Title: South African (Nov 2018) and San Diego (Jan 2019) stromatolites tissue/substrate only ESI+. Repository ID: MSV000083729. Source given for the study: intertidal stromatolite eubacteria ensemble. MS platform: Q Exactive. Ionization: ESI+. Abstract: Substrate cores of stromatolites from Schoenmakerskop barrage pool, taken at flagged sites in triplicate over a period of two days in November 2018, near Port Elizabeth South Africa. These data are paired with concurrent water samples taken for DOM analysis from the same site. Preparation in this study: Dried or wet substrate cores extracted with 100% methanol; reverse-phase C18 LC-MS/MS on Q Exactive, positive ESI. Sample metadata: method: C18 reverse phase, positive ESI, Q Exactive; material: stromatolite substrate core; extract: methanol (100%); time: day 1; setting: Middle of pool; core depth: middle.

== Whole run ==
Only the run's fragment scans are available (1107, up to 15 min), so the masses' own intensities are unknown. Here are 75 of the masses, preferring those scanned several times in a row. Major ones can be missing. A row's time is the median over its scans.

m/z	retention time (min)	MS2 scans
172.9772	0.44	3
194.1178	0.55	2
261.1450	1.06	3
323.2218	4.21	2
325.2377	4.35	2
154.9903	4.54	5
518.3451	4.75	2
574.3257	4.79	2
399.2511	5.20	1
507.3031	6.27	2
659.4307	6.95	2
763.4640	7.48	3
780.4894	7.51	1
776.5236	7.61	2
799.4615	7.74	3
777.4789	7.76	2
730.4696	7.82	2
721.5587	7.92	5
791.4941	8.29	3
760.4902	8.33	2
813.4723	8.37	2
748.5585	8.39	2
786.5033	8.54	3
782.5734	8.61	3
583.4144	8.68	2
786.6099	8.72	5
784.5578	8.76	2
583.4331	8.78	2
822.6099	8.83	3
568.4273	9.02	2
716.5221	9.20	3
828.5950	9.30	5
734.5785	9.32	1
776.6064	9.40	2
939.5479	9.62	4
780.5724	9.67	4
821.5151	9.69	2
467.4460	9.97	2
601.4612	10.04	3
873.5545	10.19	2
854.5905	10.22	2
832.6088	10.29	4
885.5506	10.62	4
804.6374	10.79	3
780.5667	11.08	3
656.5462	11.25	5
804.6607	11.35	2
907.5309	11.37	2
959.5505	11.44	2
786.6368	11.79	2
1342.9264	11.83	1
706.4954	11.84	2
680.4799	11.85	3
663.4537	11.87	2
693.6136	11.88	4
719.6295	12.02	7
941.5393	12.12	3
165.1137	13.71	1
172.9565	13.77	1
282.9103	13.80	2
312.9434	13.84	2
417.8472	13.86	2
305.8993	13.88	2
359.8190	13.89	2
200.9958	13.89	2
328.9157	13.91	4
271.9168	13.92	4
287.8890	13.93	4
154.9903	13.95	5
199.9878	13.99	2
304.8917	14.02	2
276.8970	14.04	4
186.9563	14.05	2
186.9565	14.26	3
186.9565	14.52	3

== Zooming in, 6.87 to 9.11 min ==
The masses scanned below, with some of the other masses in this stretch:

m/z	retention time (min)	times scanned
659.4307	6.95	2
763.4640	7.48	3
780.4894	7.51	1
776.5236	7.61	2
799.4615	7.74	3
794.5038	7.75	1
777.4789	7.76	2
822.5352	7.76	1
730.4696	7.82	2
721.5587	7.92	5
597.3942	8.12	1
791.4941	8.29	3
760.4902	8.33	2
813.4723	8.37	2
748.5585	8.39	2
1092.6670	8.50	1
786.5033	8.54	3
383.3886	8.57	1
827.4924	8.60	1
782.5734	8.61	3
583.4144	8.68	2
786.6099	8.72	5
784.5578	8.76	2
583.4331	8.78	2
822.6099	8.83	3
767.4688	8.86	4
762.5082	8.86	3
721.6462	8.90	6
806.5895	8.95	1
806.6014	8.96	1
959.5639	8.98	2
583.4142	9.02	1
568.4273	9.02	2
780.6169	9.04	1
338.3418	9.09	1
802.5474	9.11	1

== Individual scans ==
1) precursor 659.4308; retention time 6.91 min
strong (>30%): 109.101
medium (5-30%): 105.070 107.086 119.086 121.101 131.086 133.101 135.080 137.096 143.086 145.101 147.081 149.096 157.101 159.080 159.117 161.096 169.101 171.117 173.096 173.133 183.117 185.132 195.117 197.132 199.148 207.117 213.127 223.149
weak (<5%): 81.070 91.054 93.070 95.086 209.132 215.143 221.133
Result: Neutral formula C42H58O6 ([M+H]+); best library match Fucoxanthin, SMILES CC(=O)OC1CC(C)(C)C(=C=CC(C)=CC=CC(C)=CC=CC=C(C)C=CC=C(C)C(=O)CC23OC2(C)CC(O)CC3(C)C)C(C)(O)C1. (Lipids and lipid-like molecules > Prenol lipids).
Peak assignments: m/z 223.149 C17H19+; m/z 221.133 C17H17+; m/z 215.143 C15H19O+; m/z 213.127 C15H17O+; m/z 209.132 C16H17+; m/z 207.117 C16H15+; m/z 199.148 C15H19+; m/z 197.132 C15H17+; m/z 195.117 C15H15+; m/z 185.132 C14H17+; m/z 183.117 C14H15+; m/z 173.133 C13H17+; m/z 173.096 C12H13O+; m/z 171.117 C13H15+; m/z 169.101 C13H13+; m/z 161.096 C11H13O+; m/z 159.117 C12H15+; m/z 159.080 C11H11O+; m/z 157.101 C12H13+; m/z 149.096 C10H13O+; m/z 147.081 C10H11O+; m/z 145.101 C11H13+; m/z 143.086 C11H11+; m/z 137.096 C9H13O+; m/z 135.080 C9H11O+; m/z 133.101 C10H13+; m/z 131.086 C10H11+; m/z 121.101 C9H13+; m/z 119.086 C9H11+; m/z 109.101 C8H13+; m/z 107.086 C8H11+; m/z 105.070 C8H9+; m/z 95.086 C7H11+; m/z 93.070 C7H9+; m/z 81.070 C6H9+

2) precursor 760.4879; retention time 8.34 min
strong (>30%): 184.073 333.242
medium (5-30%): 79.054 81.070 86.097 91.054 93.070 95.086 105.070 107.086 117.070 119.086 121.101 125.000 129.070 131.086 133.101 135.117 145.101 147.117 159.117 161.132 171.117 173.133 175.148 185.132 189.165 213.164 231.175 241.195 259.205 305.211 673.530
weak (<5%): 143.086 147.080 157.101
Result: The ion is best explained as C43H71NO8P+.
Peak assignments: m/z 333.242 C21H33O3+; m/z 305.211 C19H29O3+; m/z 259.205 C18H27O+; m/z 241.195 C18H25+; m/z 231.175 C16H23O+; m/z 213.164 C16H21+; m/z 189.165 C14H21+; m/z 185.132 C14H17+; m/z 184.073 C5H15NO4P+; m/z 175.148 C13H19+; m/z 173.133 C13H17+; m/z 171.117 C13H15+; m/z 161.132 C12H17+; m/z 159.117 C12H15+; m/z 157.101 C12H13+; m/z 147.117 C11H15+; m/z 145.101 C11H13+; m/z 143.086 C11H11+; m/z 135.117 C10H15+; m/z 133.101 C10H13+; m/z 131.086 C10H11+; m/z 129.070 C10H9+; m/z 125.000 C2H6O4P+; m/z 121.101 C9H13+; m/z 119.086 C9H11+; m/z 117.070 C9H9+; m/z 107.086 C8H11+; m/z 105.070 C8H9+; m/z 95.086 C7H11+; m/z 93.070 C7H9+; m/z 91.054 C7H7+; m/z 86.097 C5H12N+; m/z 81.070 C6H9+; m/z 79.054 C6H7+

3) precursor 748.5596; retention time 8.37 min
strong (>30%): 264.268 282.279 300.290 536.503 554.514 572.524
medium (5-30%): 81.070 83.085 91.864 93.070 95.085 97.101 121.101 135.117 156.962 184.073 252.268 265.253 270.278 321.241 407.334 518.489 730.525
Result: Ion C40H78NO11+, likely [M+H]+ of C40H77NO11; structure open. Likely class: Sphingolipids.
Peak assignments: m/z 572.524 C34H70NO5+; m/z 554.514 C34H68NO4+; m/z 536.503 C34H66NO3+; m/z 321.241 C20H33O3+; m/z 300.290 C18H38NO2+; m/z 282.279 C18H36NO+; m/z 270.278 C17H36NO+; m/z 265.253 C18H33O+; m/z 264.268 C18H34N+; m/z 252.268 C17H34N+; m/z 135.117 C10H15+; m/z 121.101 C9H13+; m/z 97.101 C7H13+; m/z 95.085 C7H11+; m/z 93.070 C7H9+; m/z 83.085 C6H11+; m/z 81.070 C6H9+
Structure candidates for C40H77NO11 [M+H]+, most likely first: CCCCCCCCCCCCCCC(O)C(=O)NC(COC1OC(C(=O)O)C(O)C(O)C1O)C(O)C(O)CCCCCCCCCCCCCC (in silico), p=15%; CCCCCCCCCCCCCCC(O)C(=O)NC(COC1OC(C(=O)O)C(O)C(O)C1O)C(O)C(O)CCCCCCCCCCCC(C)C (in silico), p=4%; none of these, p=81%

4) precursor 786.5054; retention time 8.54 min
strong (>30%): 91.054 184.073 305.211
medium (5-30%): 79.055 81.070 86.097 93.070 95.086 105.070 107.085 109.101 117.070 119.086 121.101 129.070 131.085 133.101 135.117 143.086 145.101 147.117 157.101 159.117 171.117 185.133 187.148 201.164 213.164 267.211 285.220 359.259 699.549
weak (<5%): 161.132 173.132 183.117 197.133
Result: Formula only (level 4): ion C45H73NO8P+; adduct uncertain.
Peak assignments: m/z 359.259 C23H35O3+; m/z 305.211 C19H29O3+; m/z 285.220 C20H29O+; m/z 267.211 C20H27+; m/z 213.164 C16H21+; m/z 201.164 C15H21+; m/z 197.133 C15H17+; m/z 187.148 C14H19+; m/z 185.133 C14H17+; m/z 184.073 C5H15NO4P+; m/z 183.117 C14H15+; m/z 173.132 C13H17+; m/z 171.117 C13H15+; m/z 161.132 C12H17+; m/z 159.117 C12H15+; m/z 157.101 C12H13+; m/z 147.117 C11H15+; m/z 145.101 C11H13+; m/z 143.086 C11H11+; m/z 135.117 C10H15+; m/z 133.101 C10H13+; m/z 131.085 C10H11+; m/z 129.070 C10H9+; m/z 121.101 C9H13+; m/z 119.086 C9H11+; m/z 117.070 C9H9+; m/z 109.101 C8H13+; m/z 107.085 C8H11+; m/z 105.070 C8H9+; m/z 95.086 C7H11+; m/z 93.070 C7H9+; m/z 91.054 C7H7+; m/z 86.097 C5H12N+; m/z 81.070 C6H9+; m/z 79.055 C6H7+

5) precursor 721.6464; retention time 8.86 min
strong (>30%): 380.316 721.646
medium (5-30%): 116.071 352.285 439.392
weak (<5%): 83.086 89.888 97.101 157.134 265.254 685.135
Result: Candidate ion formulas, none certain: C44H85N2O5+ 0.51. Under C44H85N2O5+: assigned product ions: 380.316 C23H42NO3+, 352.285 C21H38NO3+, 265.254 C18H33O+, 157.134 C8H17N2O+, 116.071 C5H10NO2+, 97.101 C7H13+, 83.086 C6H11+.

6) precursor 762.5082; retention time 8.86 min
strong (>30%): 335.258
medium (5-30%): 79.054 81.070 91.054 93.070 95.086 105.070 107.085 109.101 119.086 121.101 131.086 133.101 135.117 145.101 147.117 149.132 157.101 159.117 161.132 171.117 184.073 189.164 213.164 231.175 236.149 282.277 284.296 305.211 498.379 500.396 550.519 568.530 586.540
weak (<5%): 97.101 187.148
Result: Ion C43H73NO8P+, likely [M+H]+ of C43H72NO8P; structure open. Likely class: Glycerophospholipids. A better scan would help confirm this.
Peak assignments: m/z 550.519 C35H68NO3+; m/z 335.258 C21H35O3+; m/z 305.211 C19H29O3+; m/z 284.296 C18H38NO+; m/z 236.149 C10H22NO5+; m/z 231.175 C16H23O+; m/z 213.164 C16H21+; m/z 189.164 C14H21+; m/z 187.148 C14H19+; m/z 184.073 C5H15NO4P+; m/z 171.117 C13H15+; m/z 161.132 C12H17+; m/z 159.117 C12H15+; m/z 157.101 C12H13+; m/z 149.132 C11H17+; m/z 147.117 C11H15+; m/z 145.101 C11H13+; m/z 135.117 C10H15+; m/z 133.101 C10H13+; m/z 131.086 C10H11+; m/z 121.101 C9H13+; m/z 119.086 C9H11+; m/z 109.101 C8H13+; m/z 107.085 C8H11+; m/z 105.070 C8H9+; m/z 97.101 C7H13+; m/z 95.086 C7H11+; m/z 93.070 C7H9+; m/z 91.054 C7H7+; m/z 81.070 C6H9+; m/z 79.054 C6H7+

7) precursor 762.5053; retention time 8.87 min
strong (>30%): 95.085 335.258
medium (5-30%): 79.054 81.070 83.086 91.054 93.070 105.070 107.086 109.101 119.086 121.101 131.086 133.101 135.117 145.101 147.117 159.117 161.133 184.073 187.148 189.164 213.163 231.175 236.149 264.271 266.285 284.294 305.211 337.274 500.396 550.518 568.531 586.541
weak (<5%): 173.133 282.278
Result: A weak lead: PE 38:7, C43H72NO8P, [M+H]+. A better scan would help confirm this.
Peak assignments: m/z 550.518 C35H68NO3+; m/z 337.274 C21H37O3+; m/z 335.258 C21H35O3+; m/z 305.211 C19H29O3+; m/z 284.294 C18H38NO+; m/z 282.278 C18H36NO+; m/z 266.285 C18H36N+; m/z 236.149 C10H22NO5+; m/z 231.175 C16H23O+; m/z 213.163 C16H21+; m/z 189.164 C14H21+; m/z 187.148 C14H19+; m/z 184.073 C5H15NO4P+; m/z 173.133 C13H17+; m/z 161.133 C12H17+; m/z 159.117 C12H15+; m/z 147.117 C11H15+; m/z 145.101 C11H13+; m/z 135.117 C10H15+; m/z 133.101 C10H13+; m/z 131.086 C10H11+; m/z 121.101 C9H13+; m/z 119.086 C9H11+; m/z 109.101 C8H13+; m/z 107.086 C8H11+; m/z 105.070 C8H9+; m/z 95.085 C7H11+; m/z 93.070 C7H9+; m/z 91.054 C7H7+; m/z 83.086 C6H11+; m/z 81.070 C6H9+; m/z 79.054 C6H7+

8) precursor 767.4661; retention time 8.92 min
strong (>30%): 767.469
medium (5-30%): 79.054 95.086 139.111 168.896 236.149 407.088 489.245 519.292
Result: Low-mass fragments fit 95.086 C7H11+, 79.054 C6H7+.

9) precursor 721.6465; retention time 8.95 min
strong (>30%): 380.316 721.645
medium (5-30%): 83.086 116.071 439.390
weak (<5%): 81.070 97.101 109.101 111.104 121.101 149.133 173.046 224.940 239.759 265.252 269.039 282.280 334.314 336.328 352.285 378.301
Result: Low-mass fragments fit 121.101 C9H13+, 116.071 C5H10NO2+, 109.101 C8H13+, 97.101 C7H13+, 83.086 C6H11+, 81.070 C6H9+. Candidate ion formulas, none certain: C44H85N2O5+ 0.30.

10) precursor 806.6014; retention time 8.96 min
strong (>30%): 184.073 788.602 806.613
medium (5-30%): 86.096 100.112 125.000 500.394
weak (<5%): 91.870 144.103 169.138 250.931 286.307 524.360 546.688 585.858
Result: Low-mass fragments fit 100.112 C6H14N+, 86.096 C5H12N+.

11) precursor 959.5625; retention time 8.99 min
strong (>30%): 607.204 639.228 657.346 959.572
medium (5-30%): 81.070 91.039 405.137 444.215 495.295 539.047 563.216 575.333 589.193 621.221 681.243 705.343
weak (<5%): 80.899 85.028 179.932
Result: Low-mass fragments fit 91.039 C3H7O3+, 85.028 C4H5O2+, 81.070 C6H9+.

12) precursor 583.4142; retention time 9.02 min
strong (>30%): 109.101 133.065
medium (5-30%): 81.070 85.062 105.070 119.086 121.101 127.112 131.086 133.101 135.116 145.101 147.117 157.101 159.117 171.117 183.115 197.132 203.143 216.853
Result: The ion is C40H55O3+. Likely class: Prenol lipids.
Peak assignments: m/z 203.143 C14H19O+; m/z 197.132 C15H17+; m/z 171.117 C13H15+; m/z 159.117 C12H15+; m/z 157.101 C12H13+; m/z 147.117 C11H15+; m/z 145.101 C11H13+; m/z 135.116 C10H15+; m/z 133.101 C10H13+; m/z 133.065 C9H9O+; m/z 131.086 C10H11+; m/z 127.112 C8H15O+; m/z 121.101 C9H13+; m/z 119.086 C9H11+; m/z 109.101 C8H13+; m/z 105.070 C8H9+; m/z 81.070 C6H9+

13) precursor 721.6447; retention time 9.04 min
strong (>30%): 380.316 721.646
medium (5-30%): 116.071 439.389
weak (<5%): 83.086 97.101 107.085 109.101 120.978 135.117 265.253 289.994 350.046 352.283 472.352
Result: Low-mass fragments fit 135.117 C10H15+, 116.071 C5H10NO2+, 107.085 C8H11+, 97.101 C7H13+, 83.086 C6H11+. Candidate ion formulas, none certain: C44H85N2O5+ 0.46.

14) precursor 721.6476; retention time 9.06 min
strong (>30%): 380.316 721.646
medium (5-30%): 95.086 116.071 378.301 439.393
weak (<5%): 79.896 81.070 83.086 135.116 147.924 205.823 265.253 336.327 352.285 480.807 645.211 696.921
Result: Low-mass fragments fit 135.116 C10H15+, 116.071 C5H10NO2+, 95.086 C7H11+, 83.086 C6H11+, 81.070 C6H9+. Candidate ion formulas, none certain: C44H85N2O5+ 0.21.

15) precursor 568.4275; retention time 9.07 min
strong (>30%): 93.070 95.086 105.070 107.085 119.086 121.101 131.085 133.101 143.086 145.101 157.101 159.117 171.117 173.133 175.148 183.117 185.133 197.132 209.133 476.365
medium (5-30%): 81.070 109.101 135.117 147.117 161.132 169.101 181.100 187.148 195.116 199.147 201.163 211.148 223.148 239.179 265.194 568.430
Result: Low-mass fragments fit 173.133 C13H17+, 171.117 C13H15+, 169.101 C13H13+, 161.132 C12H17+, 159.117 C12H15+, 157.101 C12H13+, 147.117 C11H15+, 145.101 C11H13+, 143.086 C11H11+, 135.117 C10H15+, 133.101 C10H13+, 131.085 C10H11+, 121.101 C9H13+, 119.086 C9H11+, 109.101 C8H13+, 107.085 C8H11+, 105.070 C8H9+, 95.086 C7H11+, 93.070 C7H9+, 81.070 C6H9+. Candidate ion formulas, none certain: C36H59NO2P+ 0.13.

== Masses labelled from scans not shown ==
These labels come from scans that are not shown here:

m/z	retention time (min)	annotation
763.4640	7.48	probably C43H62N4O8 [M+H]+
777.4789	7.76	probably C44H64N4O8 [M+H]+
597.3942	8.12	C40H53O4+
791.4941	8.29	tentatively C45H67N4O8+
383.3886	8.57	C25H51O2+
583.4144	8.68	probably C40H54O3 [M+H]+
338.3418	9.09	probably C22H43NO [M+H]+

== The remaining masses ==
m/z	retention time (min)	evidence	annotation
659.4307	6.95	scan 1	putatively Fucoxanthin, C42H58O6 [M+H]+
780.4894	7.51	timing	probably [M+NH4]+ of the molecule that gives 763.4640 (C43H62N4O8)
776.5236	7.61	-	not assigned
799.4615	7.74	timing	probably [M+Na]+ of the molecule that gives 777.4789 (C44H64N4O8)
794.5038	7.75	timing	probably [M+NH4]+ of the molecule that gives 777.4789 (C44H64N4O8)
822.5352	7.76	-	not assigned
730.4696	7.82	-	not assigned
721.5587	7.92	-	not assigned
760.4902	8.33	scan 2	C43H71NO8P+
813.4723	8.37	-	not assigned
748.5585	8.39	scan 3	probably C40H77NO11 [M+H]+
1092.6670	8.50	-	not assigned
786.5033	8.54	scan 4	C45H73NO8P+
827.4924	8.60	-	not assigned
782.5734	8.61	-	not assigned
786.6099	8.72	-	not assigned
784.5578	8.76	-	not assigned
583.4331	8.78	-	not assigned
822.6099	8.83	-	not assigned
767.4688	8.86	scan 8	not assigned
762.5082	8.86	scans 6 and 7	tentatively PE 38:7, C43H72NO8P [M+H]+
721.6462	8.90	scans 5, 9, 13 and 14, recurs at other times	not assigned (perhaps background, or a peak's tail)
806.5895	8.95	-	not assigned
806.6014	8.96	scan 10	not assigned
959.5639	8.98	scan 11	not assigned
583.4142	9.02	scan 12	C40H55O3+
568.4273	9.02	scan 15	not assigned
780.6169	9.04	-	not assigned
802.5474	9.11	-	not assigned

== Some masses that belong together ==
- At 7.48 min, 2 masses probably come from one molecule, C43H62N4O8: 763.4640 [M+H]+ and 780.4894 [M+NH4]+.
- At 7.76 min, 3 masses probably come from one molecule, C44H64N4O8: 777.4789 [M+H]+, 799.4615 [M+Na]+ and 794.5038 [M+NH4]+.